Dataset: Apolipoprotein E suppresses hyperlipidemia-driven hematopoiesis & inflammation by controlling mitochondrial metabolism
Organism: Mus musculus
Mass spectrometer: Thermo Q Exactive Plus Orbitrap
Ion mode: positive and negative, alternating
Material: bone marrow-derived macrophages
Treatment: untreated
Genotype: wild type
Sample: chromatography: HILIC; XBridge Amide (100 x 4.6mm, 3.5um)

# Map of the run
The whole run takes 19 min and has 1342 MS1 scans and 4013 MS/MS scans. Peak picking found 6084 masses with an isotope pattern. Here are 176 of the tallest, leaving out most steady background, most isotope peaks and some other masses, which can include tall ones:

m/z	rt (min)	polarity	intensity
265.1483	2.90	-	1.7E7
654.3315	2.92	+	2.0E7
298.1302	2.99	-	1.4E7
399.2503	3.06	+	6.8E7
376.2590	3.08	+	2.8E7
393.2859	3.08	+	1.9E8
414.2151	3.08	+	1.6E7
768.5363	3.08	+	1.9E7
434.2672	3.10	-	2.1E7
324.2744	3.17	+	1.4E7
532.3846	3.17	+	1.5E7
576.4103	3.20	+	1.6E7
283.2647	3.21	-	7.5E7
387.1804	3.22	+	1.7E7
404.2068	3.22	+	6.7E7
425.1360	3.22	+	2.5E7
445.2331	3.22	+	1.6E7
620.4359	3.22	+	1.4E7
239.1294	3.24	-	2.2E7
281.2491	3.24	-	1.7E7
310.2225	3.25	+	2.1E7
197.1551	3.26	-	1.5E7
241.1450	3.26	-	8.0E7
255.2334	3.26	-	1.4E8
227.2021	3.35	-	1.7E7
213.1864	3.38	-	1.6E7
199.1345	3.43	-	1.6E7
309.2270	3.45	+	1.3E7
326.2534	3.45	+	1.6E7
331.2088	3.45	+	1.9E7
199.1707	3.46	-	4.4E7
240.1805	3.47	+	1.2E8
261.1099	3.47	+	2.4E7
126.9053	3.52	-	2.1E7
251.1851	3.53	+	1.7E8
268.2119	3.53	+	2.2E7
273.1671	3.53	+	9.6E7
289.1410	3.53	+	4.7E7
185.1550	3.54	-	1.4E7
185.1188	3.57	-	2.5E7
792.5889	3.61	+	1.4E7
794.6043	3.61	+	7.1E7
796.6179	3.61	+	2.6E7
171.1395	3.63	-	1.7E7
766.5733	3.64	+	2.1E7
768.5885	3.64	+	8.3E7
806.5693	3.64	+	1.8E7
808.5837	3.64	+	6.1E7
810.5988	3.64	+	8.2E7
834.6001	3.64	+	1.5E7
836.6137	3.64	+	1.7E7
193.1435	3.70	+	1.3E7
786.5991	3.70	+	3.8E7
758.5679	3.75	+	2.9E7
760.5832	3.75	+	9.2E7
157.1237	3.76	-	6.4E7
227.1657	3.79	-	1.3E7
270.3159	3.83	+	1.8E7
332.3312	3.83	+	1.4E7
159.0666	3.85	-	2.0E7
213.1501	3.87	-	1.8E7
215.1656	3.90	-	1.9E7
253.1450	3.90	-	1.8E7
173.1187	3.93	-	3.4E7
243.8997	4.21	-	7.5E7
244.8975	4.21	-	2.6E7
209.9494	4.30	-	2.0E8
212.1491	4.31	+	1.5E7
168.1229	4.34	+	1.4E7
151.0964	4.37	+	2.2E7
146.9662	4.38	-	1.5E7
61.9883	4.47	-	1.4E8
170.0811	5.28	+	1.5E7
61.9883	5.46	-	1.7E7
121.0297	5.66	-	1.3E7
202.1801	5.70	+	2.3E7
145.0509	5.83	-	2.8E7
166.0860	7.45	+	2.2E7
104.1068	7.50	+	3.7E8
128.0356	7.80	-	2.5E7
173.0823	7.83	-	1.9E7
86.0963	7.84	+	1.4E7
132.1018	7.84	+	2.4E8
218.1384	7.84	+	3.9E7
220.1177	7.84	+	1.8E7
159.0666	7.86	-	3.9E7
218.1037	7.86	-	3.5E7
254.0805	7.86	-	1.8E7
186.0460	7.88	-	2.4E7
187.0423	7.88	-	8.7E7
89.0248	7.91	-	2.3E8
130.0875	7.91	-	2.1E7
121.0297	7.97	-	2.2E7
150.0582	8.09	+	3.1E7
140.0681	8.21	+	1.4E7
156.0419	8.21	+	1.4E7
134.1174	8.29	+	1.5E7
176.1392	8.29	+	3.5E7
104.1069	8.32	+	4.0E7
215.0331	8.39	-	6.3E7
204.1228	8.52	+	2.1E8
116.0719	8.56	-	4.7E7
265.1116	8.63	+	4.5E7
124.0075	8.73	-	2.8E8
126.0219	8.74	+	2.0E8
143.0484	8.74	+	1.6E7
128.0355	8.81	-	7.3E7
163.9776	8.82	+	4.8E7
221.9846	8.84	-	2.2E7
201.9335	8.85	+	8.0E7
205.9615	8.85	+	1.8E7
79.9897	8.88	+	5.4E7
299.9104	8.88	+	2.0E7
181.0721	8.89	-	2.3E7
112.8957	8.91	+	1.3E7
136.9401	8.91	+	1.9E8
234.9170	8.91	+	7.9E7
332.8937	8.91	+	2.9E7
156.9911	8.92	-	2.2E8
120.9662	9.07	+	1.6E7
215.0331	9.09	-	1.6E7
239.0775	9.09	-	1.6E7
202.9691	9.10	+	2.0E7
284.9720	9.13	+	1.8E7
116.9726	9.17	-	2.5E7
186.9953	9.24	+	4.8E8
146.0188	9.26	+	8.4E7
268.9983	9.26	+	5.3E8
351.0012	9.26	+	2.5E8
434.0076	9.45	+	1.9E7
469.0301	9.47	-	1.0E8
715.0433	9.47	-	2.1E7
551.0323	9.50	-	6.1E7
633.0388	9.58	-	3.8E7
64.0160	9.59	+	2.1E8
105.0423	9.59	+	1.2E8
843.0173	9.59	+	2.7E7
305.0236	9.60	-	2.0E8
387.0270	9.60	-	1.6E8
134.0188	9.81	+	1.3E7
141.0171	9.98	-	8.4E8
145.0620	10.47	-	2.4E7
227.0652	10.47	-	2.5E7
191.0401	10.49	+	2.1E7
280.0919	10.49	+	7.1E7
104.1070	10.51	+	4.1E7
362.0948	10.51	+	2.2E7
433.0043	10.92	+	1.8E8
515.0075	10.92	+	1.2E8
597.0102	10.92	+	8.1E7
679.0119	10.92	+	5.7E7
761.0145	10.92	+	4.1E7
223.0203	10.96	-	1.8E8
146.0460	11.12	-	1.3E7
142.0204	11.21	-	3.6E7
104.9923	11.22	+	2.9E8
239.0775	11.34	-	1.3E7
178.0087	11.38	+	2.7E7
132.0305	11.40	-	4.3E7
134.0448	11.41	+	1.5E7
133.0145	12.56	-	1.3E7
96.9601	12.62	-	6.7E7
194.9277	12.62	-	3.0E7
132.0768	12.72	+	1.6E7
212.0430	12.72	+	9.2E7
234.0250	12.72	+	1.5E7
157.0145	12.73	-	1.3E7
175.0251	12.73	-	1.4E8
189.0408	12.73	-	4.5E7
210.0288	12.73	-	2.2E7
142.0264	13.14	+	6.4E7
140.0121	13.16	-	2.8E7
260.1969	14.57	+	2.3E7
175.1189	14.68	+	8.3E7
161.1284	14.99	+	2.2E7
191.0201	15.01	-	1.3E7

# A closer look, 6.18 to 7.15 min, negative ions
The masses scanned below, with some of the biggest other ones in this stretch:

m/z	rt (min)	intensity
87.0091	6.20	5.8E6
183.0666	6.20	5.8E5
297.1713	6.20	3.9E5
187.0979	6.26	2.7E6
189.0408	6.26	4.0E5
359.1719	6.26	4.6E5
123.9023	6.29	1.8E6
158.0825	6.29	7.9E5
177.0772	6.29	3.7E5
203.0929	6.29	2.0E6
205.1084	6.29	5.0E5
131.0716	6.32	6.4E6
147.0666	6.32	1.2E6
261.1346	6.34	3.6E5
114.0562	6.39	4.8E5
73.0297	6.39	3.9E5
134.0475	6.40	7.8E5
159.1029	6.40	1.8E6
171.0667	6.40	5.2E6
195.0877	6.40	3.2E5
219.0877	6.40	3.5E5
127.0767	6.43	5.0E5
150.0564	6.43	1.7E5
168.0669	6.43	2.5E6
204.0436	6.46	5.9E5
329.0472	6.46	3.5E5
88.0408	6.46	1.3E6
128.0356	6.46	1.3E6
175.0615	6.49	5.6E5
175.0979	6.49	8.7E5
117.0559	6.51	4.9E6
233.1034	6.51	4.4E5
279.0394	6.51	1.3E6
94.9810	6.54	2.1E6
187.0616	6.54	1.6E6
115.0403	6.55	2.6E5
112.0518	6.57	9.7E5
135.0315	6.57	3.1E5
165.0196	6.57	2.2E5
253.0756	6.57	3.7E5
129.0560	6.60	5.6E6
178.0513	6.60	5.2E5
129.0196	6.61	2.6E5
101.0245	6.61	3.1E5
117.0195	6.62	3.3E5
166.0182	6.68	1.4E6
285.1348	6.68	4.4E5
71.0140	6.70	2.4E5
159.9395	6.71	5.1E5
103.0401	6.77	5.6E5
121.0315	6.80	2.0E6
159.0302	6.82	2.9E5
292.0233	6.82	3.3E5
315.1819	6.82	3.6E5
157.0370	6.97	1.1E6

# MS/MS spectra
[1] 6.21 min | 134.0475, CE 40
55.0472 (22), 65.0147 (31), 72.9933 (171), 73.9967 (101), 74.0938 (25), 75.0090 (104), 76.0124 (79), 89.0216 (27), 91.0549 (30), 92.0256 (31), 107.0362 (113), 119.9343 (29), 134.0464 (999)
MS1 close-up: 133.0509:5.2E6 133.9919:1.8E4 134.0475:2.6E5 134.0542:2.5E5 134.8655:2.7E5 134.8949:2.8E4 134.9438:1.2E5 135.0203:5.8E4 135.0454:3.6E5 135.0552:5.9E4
The ion is C5H4N5-. The spectrum may be mixed.

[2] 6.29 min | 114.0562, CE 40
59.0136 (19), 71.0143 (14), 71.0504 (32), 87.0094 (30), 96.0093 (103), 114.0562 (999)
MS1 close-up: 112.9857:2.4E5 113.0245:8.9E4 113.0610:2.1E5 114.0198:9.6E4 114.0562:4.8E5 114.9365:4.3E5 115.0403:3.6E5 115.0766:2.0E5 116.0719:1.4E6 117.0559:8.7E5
C5H8NO2-; most likely C5H9NO2 as [M-H]-. No structure assigned.

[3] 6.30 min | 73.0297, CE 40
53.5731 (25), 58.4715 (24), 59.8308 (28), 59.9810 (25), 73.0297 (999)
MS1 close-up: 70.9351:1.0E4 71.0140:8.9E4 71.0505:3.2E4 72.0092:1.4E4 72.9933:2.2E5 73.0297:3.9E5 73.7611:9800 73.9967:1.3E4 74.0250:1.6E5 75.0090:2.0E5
The ion is C3H5O2-. Possibly formed in the source.

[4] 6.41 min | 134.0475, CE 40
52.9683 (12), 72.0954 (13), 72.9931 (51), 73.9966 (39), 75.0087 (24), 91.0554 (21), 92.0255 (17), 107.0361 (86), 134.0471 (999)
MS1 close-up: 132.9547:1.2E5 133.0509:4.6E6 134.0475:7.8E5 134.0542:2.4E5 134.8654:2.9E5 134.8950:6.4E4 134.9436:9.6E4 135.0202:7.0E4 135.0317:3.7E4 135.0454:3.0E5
The ion is C5H4N5-.

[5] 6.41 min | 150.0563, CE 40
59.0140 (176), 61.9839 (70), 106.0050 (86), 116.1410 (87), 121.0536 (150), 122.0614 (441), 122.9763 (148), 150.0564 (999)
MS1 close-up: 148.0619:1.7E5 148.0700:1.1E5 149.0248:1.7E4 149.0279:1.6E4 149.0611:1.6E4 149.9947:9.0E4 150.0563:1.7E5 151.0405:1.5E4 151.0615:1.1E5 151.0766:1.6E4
Losses from the precursor: CO to 122.0614. Small ions: 122.0614 C7H8NO-. Formula: undetermined. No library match.

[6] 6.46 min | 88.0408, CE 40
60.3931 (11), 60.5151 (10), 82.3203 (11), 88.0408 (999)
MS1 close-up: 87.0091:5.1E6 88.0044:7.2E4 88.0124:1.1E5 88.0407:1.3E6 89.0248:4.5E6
Tentative composition C3H6NO2-. This scan alone may not settle the call.

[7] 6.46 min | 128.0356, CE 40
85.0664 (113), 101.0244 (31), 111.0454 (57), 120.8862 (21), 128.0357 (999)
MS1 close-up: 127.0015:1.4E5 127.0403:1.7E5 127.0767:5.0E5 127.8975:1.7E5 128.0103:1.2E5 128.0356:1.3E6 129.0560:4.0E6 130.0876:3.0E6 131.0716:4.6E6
The ion is C5H6NO3-.

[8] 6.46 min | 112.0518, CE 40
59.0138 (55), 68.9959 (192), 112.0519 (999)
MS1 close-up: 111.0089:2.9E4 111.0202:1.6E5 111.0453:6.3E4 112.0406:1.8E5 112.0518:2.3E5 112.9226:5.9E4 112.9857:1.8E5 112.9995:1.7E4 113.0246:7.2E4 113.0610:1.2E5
Tentative composition C4H6N3O-.

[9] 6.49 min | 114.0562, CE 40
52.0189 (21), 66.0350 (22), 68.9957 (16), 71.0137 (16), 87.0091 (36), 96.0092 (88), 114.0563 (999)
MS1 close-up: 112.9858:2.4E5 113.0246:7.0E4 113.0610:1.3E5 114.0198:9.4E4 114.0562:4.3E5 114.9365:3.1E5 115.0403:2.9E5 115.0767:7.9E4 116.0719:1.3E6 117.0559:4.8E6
C5H8NO2-; most likely C5H9NO2 as [M-H]-. No structure assigned.

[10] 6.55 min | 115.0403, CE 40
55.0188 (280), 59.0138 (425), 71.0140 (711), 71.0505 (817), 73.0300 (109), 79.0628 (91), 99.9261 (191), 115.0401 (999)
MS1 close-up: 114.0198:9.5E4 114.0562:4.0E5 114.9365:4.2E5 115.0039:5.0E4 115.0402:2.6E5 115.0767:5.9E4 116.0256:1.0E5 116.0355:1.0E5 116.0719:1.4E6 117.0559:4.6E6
The ion is C5H7O3-.
Peaks:
  55.0188 C3H3O- loss of C2H4O2
  59.0138 C2H3O2- loss of C3H4O
  71.0140 C3H3O2- loss of C2H4O
  71.0505 C4H7O- loss of CO2
  73.0300 C3H5O2- loss of C2H2O
  115.0401 C5H7O3- (precursor)

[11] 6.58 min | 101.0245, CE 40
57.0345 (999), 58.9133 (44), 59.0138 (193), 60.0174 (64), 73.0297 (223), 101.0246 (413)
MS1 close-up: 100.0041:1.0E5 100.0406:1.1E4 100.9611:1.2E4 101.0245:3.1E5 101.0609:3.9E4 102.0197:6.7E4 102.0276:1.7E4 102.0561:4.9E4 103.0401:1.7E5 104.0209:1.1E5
The ion is C4H5O3-.
Peaks:
  57.0345 C3H5O- loss of CO2
  59.0138 C2H3O2- loss of C2H2O
  73.0297 C3H5O2- loss of CO
  101.0246 C4H5O3- (precursor)

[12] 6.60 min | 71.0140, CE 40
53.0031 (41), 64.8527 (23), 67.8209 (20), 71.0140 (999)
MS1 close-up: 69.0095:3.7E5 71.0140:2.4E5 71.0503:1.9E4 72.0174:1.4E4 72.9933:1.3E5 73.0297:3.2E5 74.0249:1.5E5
Tentative composition C3H3O2-. This scan alone may not settle the call.

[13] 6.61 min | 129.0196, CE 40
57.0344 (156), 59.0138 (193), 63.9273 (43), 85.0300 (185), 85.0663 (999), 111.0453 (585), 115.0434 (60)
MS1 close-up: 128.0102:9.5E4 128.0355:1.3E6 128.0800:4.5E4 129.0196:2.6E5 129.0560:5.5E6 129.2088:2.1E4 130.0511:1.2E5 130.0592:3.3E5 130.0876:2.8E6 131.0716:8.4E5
C5H5O4-; most likely C5H6O4 as [M-H]-. No structure assigned. The spectrum may be mixed.

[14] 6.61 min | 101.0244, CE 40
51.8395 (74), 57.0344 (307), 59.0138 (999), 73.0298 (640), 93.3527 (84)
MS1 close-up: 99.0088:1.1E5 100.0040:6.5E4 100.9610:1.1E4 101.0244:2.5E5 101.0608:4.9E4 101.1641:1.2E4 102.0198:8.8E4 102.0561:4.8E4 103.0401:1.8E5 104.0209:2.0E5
The ion is C4H5O3-.
Peaks:
  57.0344 C3H5O- loss of CO2
  59.0138 C2H3O2- loss of C2H2O
  73.0298 C3H5O2- loss of CO

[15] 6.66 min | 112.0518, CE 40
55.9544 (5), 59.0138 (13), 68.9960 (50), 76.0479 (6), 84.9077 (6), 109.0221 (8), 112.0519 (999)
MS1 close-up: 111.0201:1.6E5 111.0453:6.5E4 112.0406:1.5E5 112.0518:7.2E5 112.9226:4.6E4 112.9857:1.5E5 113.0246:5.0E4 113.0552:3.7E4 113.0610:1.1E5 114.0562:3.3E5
Tentative composition C4H6N3O-.

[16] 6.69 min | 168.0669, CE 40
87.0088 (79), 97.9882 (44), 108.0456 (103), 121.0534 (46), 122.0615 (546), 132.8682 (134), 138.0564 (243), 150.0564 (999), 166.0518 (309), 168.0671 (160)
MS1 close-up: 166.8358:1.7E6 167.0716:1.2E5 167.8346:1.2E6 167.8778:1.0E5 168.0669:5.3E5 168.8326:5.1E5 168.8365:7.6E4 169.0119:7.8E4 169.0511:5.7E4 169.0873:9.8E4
[M-H]- of pyridoxine (C8H11NO3); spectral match. Cc1ncc(CO)c(CO)c1O.
Peaks:
  108.0456 C6H6NO- loss of C2H4O2
  122.0615 C7H8NO- loss of CH2O2
  138.0564 C7H8NO2- loss of CH2O
  150.0564 C8H8NO2- loss of H2O
  168.0671 C8H10NO3- (precursor)

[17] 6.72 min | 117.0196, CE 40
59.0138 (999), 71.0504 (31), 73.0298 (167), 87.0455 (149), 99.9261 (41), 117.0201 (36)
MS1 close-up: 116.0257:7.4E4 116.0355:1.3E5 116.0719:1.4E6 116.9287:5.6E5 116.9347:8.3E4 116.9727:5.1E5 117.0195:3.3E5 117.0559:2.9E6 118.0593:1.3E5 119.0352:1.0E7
The ion is C4H5O4-.
Peaks:
  59.0138 C2H3O2- loss of C2H2O2
  73.0298 C3H5O2- loss of CO2
  117.0201 C4H5O4- (precursor)

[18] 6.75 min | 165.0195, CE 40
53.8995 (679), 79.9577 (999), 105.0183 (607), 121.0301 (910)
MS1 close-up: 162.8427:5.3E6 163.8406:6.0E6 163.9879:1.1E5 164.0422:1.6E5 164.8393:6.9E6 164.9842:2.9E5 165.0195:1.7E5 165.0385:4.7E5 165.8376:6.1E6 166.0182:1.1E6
The ion is C8H5O4-. The spectrum may be mixed.

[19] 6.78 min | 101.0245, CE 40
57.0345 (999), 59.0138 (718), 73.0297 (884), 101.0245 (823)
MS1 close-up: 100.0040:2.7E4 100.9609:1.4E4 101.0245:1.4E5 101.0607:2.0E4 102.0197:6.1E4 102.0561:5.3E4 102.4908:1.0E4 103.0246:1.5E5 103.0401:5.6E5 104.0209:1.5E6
The ion is C4H5O3-.
Peaks:
  57.0345 C3H5O- loss of CO2
  59.0138 C2H3O2- loss of C2H2O
  73.0297 C3H5O2- loss of CO
  101.0245 C4H5O3- (precursor)

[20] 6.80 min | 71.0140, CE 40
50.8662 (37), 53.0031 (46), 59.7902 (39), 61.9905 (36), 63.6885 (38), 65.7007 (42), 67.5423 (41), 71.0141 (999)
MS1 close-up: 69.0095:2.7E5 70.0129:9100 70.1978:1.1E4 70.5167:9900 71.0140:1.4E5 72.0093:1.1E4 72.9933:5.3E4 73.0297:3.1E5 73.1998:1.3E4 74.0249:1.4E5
The ion is C3H3O2-. This scan alone may not settle the call.

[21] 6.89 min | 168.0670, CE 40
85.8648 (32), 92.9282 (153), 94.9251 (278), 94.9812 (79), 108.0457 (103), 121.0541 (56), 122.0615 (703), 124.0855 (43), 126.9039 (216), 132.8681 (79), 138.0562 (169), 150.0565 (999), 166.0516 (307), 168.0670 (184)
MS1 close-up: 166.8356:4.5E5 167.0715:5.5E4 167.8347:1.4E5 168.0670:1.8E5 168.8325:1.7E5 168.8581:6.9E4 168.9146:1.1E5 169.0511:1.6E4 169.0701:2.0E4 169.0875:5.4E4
Level 3: C8H11NO3 | [M-H]- | pyridoxine or isomer | Cc1ncc(CO)c(CO)c1O.
Peaks:
  108.0457 C6H6NO- loss of C2H4O2
  122.0615 C7H8NO- loss of CH2O2
  138.0562 C7H8NO2- loss of CH2O
  150.0565 C8H8NO2- loss of H2O
  168.0670 C8H10NO3- (precursor)

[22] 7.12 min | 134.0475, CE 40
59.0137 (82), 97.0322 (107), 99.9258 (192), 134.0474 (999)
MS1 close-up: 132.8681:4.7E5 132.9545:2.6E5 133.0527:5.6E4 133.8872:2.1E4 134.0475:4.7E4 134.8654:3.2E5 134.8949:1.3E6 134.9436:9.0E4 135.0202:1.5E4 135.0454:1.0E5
The ion is C5H4N5-.

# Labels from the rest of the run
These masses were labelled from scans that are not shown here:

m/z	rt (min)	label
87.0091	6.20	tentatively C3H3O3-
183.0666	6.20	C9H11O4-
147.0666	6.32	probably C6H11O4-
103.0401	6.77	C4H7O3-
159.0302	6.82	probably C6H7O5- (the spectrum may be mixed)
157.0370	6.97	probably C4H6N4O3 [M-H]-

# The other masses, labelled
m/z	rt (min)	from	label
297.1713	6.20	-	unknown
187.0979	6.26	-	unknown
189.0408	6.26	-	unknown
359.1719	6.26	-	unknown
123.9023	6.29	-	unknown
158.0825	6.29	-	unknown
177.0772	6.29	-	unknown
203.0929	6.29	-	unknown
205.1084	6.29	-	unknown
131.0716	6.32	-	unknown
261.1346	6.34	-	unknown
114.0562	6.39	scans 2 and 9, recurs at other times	probably C5H9NO2 [M-H]- (perhaps background, or a peak's tail)
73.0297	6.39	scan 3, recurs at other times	probably C3H5O2- (perhaps background, or a peak's tail)
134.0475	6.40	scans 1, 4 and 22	probably C5H4N5- (the spectrum may be mixed)
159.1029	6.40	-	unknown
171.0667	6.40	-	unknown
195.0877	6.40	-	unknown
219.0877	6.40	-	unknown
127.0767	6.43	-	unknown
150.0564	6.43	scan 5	unknown
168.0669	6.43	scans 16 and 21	putatively pyridoxine, C8H11NO3 [M-H]-
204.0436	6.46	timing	probably [M+Cl]- of the molecule that gives 168.0669 (putatively pyridoxine)
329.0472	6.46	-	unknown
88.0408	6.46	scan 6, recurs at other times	tentatively C3H6NO2- (perhaps background, or a peak's tail)
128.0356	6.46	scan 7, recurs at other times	probably C5H6NO3- (perhaps background, or a peak's tail)
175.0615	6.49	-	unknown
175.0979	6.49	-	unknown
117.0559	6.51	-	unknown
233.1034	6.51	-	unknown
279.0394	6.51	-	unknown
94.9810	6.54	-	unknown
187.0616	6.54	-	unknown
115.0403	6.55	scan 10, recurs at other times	C5H7O3- (perhaps background, or a peak's tail)
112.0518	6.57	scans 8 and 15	tentatively C4H6N3O-
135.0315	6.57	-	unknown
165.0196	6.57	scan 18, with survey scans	probably an isotope peak of 163.0243, and not the ion that its scan alone suggests
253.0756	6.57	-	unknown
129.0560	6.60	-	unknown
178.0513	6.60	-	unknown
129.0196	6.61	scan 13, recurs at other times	probably C5H6O4 [M-H]- (the spectrum may be mixed) (perhaps background, or a peak's tail)
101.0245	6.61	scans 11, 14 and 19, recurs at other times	C4H5O3- (perhaps background, or a peak's tail)
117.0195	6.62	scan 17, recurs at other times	C4H5O4- (perhaps background, or a peak's tail)
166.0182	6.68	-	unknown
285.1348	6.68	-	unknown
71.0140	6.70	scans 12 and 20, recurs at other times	tentatively C3H3O2- (perhaps background, or a peak's tail)
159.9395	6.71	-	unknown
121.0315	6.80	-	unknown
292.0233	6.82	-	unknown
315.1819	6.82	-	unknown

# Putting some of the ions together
- At 6.43 min, 2 masses probably come from one molecule, putatively pyridoxine (C8H11NO3): 168.0669 [M-H]- and 204.0436 [M+Cl]-.